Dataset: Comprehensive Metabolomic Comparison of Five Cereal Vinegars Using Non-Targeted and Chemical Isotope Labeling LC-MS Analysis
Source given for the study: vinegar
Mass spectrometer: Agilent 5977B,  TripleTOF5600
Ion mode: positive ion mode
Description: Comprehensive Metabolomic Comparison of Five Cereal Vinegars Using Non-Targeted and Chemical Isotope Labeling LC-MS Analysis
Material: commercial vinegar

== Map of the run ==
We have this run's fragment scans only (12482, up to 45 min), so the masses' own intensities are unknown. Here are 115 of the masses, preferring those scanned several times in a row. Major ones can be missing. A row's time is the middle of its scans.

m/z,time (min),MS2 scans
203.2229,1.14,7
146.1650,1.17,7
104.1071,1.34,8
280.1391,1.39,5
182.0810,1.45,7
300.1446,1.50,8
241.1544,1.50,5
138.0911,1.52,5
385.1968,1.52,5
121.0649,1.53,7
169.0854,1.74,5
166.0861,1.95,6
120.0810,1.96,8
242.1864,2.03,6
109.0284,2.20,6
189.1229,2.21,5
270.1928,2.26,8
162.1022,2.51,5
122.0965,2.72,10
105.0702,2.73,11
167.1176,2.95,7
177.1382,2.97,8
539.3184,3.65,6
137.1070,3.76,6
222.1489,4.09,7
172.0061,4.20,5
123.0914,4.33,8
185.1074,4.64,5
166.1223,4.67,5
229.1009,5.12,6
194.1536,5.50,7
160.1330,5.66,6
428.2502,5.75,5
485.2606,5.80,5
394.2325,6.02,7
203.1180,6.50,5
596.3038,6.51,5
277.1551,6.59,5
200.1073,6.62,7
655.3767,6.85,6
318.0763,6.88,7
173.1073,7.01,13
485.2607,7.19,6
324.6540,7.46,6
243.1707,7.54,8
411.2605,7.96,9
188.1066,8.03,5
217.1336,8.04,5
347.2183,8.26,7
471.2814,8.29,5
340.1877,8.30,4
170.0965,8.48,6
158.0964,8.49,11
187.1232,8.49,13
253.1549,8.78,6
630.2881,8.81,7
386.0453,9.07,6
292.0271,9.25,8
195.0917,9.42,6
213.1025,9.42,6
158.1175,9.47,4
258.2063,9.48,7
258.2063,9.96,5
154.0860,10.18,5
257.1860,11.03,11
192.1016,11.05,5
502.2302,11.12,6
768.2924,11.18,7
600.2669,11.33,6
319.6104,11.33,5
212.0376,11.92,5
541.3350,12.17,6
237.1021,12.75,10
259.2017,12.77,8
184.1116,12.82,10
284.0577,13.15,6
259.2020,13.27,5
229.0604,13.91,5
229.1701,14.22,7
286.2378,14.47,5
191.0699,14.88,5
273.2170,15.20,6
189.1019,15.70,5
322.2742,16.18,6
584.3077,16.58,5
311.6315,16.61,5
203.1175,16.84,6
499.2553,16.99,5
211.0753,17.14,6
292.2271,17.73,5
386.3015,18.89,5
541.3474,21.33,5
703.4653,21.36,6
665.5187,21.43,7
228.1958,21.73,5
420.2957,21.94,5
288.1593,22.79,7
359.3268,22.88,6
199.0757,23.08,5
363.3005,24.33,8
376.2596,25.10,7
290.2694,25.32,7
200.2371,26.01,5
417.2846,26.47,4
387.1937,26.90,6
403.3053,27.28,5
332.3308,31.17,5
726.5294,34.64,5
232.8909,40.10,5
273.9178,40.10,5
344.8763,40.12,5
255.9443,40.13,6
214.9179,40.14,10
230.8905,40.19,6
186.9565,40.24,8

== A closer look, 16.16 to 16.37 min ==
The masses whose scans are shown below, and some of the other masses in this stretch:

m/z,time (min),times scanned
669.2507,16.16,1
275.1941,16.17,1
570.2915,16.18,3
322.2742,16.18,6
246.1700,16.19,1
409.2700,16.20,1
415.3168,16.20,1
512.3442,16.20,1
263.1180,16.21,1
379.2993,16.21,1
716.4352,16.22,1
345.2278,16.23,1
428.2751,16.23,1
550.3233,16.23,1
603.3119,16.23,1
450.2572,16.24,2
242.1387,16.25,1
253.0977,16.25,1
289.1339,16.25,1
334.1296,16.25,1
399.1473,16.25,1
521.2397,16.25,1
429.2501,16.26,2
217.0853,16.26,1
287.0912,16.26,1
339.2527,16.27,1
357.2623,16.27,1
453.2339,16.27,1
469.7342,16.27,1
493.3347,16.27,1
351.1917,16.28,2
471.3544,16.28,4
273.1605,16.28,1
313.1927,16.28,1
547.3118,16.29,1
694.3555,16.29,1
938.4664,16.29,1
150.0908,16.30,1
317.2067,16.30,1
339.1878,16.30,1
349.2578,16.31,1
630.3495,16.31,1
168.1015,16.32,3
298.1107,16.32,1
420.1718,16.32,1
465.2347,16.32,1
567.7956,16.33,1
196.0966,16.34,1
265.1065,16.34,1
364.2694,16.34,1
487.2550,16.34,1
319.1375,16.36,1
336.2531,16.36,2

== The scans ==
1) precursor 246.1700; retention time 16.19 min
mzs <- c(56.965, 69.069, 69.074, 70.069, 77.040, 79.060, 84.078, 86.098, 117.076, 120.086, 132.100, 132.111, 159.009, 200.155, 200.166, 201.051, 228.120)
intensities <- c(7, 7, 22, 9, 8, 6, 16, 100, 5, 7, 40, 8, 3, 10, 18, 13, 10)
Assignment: Losses from the precursor: CH2O2 to 200.166. Ion formula C12H24NO4+; adduct and structure open. This scan alone may not settle the call. Much of the strong signal is not assigned to this ion.

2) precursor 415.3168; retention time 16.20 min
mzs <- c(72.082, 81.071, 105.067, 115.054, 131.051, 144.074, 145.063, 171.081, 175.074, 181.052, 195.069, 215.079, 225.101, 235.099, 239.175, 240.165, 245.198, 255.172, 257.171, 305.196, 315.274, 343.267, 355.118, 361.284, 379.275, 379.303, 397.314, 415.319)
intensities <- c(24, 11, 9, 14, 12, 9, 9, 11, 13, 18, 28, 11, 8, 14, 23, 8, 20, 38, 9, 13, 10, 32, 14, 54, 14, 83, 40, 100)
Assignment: Ion formula probably C22H43N2O5+. This ion alone may not settle the call.

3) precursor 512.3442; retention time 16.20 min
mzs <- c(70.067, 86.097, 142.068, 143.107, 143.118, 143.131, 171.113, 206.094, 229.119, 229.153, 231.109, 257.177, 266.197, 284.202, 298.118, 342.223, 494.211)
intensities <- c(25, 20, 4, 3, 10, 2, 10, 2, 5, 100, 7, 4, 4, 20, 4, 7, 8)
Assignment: Peaks explained: 171.113 C8H15N2O2+, 86.097 C5H12N+. Ion C25H46N5O6+, likely [M+H]+ of C25H45N5O6; structure open. Estimated probability 0.93.

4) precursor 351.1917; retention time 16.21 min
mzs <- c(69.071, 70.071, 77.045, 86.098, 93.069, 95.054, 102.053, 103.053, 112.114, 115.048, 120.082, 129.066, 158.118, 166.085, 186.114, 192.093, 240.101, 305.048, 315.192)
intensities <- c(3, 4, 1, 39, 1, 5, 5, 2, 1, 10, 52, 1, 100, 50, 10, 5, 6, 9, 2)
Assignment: Peaks explained: 186.114 C9H16NO3+, 158.118 C8H16NO2+, 120.082 C8H10N+, 86.098 C5H12N+. Ion C18H27N2O5+, likely [M+H]+ of C18H26N2O5; structure open. Estimated probability 0.98.
Possible structures for C18H26N2O5 [M+H]+ (probability): CCC(C)C(NC(=O)C(C)O)C(=O)NC(Cc1ccccc1)C(=O)O (in silico) 0.15; CC(C)CC(NC(=O)C(C)O)C(=O)NC(Cc1ccccc1)C(=O)O (in silico) 0.03; not listed 0.82

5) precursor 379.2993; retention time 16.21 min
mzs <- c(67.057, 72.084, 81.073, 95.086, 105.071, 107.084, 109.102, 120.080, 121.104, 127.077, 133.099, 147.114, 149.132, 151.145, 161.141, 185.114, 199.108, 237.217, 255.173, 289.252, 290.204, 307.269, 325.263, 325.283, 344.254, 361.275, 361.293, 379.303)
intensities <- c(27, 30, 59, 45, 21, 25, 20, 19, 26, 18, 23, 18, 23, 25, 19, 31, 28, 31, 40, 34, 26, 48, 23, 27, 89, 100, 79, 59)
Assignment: By mass alone: 161.141 C6H17N4O+, 109.102 C8H13+, 105.071 C8H9+, 95.086 C7H11+. No formula scored well. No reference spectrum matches.

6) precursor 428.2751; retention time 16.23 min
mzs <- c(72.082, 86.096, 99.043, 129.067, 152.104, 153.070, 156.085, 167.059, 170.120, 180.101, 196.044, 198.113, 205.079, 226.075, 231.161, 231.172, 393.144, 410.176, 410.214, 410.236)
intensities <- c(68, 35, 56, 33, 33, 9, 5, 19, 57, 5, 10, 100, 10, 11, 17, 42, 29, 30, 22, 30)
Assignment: Fragments: 231.172 C11H23N2O3+, 198.113 C10H16NO3+, 72.082 C4H10N+. Ion formula probably C21H38N3O6+. Estimated probability 0.55.

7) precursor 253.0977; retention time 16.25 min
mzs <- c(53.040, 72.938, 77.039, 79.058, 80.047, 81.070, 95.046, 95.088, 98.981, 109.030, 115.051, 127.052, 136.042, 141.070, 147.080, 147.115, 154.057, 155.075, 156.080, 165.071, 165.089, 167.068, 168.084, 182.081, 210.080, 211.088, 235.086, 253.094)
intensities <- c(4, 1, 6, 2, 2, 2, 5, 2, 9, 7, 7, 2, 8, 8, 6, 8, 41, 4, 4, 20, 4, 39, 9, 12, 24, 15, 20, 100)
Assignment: Losses from the precursor: C2H2O to 211.088. By mass alone: 77.039 C6H5+. No formula scored well. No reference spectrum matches.

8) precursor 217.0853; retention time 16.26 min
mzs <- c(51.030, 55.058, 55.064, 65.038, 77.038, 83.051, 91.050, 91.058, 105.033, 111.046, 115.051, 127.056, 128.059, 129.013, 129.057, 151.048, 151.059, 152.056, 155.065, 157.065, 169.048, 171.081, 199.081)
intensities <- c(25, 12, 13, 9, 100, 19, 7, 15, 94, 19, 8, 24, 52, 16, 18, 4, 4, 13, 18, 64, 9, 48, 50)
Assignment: Losses from the precursor: CH2O2 to 171.081, C2H4O2 to 157.065. Tentative formulas, best first: C13H13O3+, score 0.85. Under C13H13O3+: fragments: 157.065 C11H9O+, 105.033 C7H5O+, 77.038 C6H5+. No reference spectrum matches.

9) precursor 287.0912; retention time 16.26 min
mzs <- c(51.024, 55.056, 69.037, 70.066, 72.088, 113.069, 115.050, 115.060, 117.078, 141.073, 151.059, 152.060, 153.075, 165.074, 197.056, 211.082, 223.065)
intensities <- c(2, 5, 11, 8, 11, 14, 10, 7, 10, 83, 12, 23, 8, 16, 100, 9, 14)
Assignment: By mass alone: 115.050 C4H7N2O2+, 70.066 C4H8N+. No formula scored well. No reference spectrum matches.

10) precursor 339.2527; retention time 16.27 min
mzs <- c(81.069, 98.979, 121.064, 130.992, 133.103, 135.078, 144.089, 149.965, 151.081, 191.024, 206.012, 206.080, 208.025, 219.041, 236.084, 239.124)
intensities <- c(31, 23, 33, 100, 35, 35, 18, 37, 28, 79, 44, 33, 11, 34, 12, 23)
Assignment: Ion formula probably C20H35O4+. This ion alone may not settle the call.

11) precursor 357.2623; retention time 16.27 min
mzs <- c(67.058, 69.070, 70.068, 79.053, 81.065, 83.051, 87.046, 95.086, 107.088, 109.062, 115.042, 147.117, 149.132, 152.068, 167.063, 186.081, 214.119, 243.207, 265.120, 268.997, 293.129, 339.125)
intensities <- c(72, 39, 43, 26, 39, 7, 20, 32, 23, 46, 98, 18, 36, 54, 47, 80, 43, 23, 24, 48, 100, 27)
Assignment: Assigned product ions: 147.117 C11H15+, 95.086 C7H11+, 79.053 C6H7+, 69.070 C5H9+. Ion C20H37O5+, likely [M+H]+ of C20H36O5; structure open. Much of the strong signal is not assigned to this ion.

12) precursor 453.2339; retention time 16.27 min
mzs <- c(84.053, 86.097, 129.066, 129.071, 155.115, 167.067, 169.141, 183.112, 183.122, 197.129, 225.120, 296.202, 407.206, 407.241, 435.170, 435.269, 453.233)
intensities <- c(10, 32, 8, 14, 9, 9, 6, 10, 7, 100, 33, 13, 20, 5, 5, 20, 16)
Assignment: Assigned product ions: 296.202 C20H26NO+, 225.120 C6H17N4O5+, 197.129 C10H17N2O2+, 183.112 C9H15N2O2+, 129.071 C10H9+, 86.097 C5H12N+. Ion formula probably C21H33N4O7+. Estimated probability 0.67.

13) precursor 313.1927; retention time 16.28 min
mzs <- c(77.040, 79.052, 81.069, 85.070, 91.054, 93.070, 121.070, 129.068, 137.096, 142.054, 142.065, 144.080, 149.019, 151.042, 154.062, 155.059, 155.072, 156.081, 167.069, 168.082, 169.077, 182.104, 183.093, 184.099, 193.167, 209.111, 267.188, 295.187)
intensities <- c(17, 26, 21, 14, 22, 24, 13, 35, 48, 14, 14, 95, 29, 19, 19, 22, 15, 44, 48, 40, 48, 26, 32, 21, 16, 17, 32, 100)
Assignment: Losses from the precursor: CH2O2 to 267.188. By mass alone: 156.081 C11H10N+, 93.070 C7H9+, 91.054 C7H7+, 77.040 C6H5+. Commonly read as 91.054 (benzyl or tropylium), though other structures fit. No formula scored well. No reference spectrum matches.

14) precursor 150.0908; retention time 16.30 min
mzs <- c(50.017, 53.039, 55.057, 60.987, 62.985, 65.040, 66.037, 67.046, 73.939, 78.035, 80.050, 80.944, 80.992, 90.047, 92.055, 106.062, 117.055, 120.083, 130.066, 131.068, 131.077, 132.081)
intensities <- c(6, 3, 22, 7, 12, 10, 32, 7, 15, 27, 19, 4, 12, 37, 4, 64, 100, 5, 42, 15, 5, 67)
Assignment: Losses from the precursor: H2O to 132.081. Ion formula C9H12NO+; adduct and structure open. May be an in-source fragment. Much of the strong signal is not assigned to this ion.

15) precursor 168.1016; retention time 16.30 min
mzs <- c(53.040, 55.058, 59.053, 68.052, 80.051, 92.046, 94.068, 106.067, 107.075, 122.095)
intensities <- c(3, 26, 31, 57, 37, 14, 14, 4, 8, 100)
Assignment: Ion formula probably C9H14NO2+. This ion alone may not settle the call.

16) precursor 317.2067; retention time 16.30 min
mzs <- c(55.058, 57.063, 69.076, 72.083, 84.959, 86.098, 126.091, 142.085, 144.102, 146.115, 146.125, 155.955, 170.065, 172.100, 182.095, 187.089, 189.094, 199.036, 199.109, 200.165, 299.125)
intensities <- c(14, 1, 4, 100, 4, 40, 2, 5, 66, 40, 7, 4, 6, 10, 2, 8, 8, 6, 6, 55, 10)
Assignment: Assigned ions: 200.165 C11H22NO2+, 199.109 C9H15N2O3+, 144.102 C7H14NO2+, 86.098 C5H12N+. Ion C15H29N2O5+, likely [M+H]+ of C15H28N2O5; structure open. Much of the strong signal is not assigned to this ion.

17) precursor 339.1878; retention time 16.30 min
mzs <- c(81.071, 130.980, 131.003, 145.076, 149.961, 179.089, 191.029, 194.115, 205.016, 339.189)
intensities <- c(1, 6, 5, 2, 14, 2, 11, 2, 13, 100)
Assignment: Ion formula C15H28N2NaO5+; adduct and structure open. This ion alone may not settle the call.

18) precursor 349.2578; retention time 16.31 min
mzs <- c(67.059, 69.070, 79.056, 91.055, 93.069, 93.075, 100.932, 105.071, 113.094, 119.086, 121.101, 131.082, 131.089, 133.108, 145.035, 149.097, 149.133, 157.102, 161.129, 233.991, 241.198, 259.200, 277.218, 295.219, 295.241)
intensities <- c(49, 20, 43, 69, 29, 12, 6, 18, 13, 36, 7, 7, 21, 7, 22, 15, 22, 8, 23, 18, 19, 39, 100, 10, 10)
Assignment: By mass alone: 149.133 C11H17+, 119.086 C9H11+, 105.071 C8H9+, 91.055 C7H7+, 69.070 C5H9+. Commonly read as 91.055 (benzyl or tropylium), though other structures fit. No formula scored well. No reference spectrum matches.

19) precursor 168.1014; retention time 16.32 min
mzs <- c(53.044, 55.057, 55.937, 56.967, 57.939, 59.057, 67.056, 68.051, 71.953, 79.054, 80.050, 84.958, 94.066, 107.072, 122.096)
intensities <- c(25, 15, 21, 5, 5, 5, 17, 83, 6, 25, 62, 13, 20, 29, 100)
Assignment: Losses from the precursor: CH2O2 to 122.096. [M+H]+ of C9H13NO2; best candidate, uncertain: 3-methyl-2-pyrrol-1-ylbutanoic acid, CC(C)C(C(=O)O)n1cccc1. Estimated probability 0.55.
Possible structures for C9H13NO2 [M+H]+ (probability): 3-methyl-2-pyrrol-1-ylbutanoic acid, CC(C)C(C(=O)O)n1cccc1 0.55; not listed 0.45

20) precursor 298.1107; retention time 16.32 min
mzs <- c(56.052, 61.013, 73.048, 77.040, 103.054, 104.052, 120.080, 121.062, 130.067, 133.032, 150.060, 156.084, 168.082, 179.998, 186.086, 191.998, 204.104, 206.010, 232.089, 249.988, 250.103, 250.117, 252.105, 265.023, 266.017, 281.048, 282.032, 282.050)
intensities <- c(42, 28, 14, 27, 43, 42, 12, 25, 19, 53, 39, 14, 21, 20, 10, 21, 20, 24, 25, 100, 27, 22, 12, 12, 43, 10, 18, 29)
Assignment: Losses from the precursor: CH2O2 to 252.105. Assigned product ions: 204.104 C12H14NO2+, 168.082 C12H10N+, 150.060 C5H12NO2S+, 133.032 C5H9O2S+, 103.054 C8H7+, 77.040 C6H5+. Ion C14H20NO4S+, likely [M+H]+ of C14H19NO4S; structure open. Much of the strong signal is not assigned to this ion.

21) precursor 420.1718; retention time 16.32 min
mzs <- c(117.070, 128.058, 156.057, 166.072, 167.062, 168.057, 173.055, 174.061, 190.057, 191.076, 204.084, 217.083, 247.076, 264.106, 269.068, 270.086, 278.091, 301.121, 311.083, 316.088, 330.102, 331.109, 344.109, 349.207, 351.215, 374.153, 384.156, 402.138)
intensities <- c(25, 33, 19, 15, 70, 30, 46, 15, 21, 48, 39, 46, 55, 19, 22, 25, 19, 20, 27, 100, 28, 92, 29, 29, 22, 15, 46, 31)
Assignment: Tentative formulas, best first: C21H24F2N3O4+, score 0.87. The first would be C21H23F2N3O4 as [M+H]+. Under C21H24F2N3O4+: fragment formulas: 344.109 C19H16F2NO3+, 331.109 C17H16FN2O4+, 217.083 C14H11F2+, 173.055 C6H9N2O4+. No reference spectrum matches.

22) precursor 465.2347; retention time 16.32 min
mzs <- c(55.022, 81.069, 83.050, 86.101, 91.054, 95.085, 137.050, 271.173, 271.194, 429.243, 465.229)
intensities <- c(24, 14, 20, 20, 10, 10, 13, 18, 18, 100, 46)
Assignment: By mass alone: 95.085 C7H11+, 91.054 C7H7+, 83.050 C5H7O+. No formula scored well. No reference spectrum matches.

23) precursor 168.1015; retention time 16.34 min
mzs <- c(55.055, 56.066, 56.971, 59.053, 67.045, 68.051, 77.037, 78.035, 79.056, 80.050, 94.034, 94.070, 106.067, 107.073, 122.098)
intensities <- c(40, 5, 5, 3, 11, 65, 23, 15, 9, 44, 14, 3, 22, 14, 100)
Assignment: Fragment formulas: 80.050 C5H6N+, 78.035 C5H4N+, 68.051 C4H6N+, 55.055 C4H7+. Ion formula C9H14NO2+; adduct and structure open. Estimated probability 1.00.

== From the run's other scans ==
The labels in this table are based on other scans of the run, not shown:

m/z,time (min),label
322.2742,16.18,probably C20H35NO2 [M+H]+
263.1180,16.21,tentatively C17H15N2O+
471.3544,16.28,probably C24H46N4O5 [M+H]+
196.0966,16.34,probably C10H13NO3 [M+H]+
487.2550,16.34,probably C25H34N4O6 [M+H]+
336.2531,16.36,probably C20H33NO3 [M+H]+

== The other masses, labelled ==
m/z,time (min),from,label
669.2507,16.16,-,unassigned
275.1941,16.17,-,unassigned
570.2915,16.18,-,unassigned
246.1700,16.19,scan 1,probably C12H24NO4+ (the spectrum may be mixed)
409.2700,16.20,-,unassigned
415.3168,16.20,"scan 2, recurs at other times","tentatively C22H43N2O5+ (perhaps background, or a peak's tail)"
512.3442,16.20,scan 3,probably C25H45N5O6 [M+H]+
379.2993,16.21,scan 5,unassigned
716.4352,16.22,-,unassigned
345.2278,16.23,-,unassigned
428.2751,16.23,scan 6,tentatively C21H38N3O6+
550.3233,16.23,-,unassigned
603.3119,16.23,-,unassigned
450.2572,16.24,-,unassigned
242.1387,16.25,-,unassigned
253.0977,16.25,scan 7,unassigned
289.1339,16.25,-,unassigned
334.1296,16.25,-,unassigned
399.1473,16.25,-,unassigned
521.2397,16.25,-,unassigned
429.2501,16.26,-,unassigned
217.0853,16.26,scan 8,unassigned
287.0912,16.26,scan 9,unassigned
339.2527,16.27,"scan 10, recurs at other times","tentatively C20H35O4+ (perhaps background, or a peak's tail)"
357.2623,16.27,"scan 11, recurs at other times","probably C20H36O5 [M+H]+ (the spectrum may be mixed) (perhaps background, or a peak's tail)"
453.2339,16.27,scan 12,tentatively C21H33N4O7+
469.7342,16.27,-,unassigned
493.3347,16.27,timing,probably [M+Na]+ of the molecule that gives 471.3544 (C24H46N4O5)
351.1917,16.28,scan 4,probably C18H26N2O5 [M+H]+
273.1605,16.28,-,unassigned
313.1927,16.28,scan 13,unassigned
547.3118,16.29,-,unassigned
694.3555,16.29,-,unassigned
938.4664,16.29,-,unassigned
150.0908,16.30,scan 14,probably C9H12NO+ (the spectrum may be mixed)
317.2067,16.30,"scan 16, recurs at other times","probably C15H28N2O5 [M+H]+ (the spectrum may be mixed) (perhaps background, or a peak's tail)"
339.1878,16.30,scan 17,probably C15H28N2NaO5+
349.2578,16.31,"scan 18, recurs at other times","unassigned (perhaps background, or a peak's tail)"
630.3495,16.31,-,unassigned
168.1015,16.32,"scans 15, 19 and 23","tentatively 3-methyl-2-pyrrol-1-ylbutanoic acid, C9H13NO2 [M+H]+"
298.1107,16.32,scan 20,probably C14H19NO4S [M+H]+ (the spectrum may be mixed)
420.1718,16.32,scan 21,unassigned
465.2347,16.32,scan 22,unassigned
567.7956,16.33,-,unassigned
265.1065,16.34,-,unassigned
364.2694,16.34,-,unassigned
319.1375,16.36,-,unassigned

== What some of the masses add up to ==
- At 16.28 min, 2 masses probably come from one molecule, C24H46N4O5: 471.3544 [M+H]+ and 493.3347 [M+Na]+.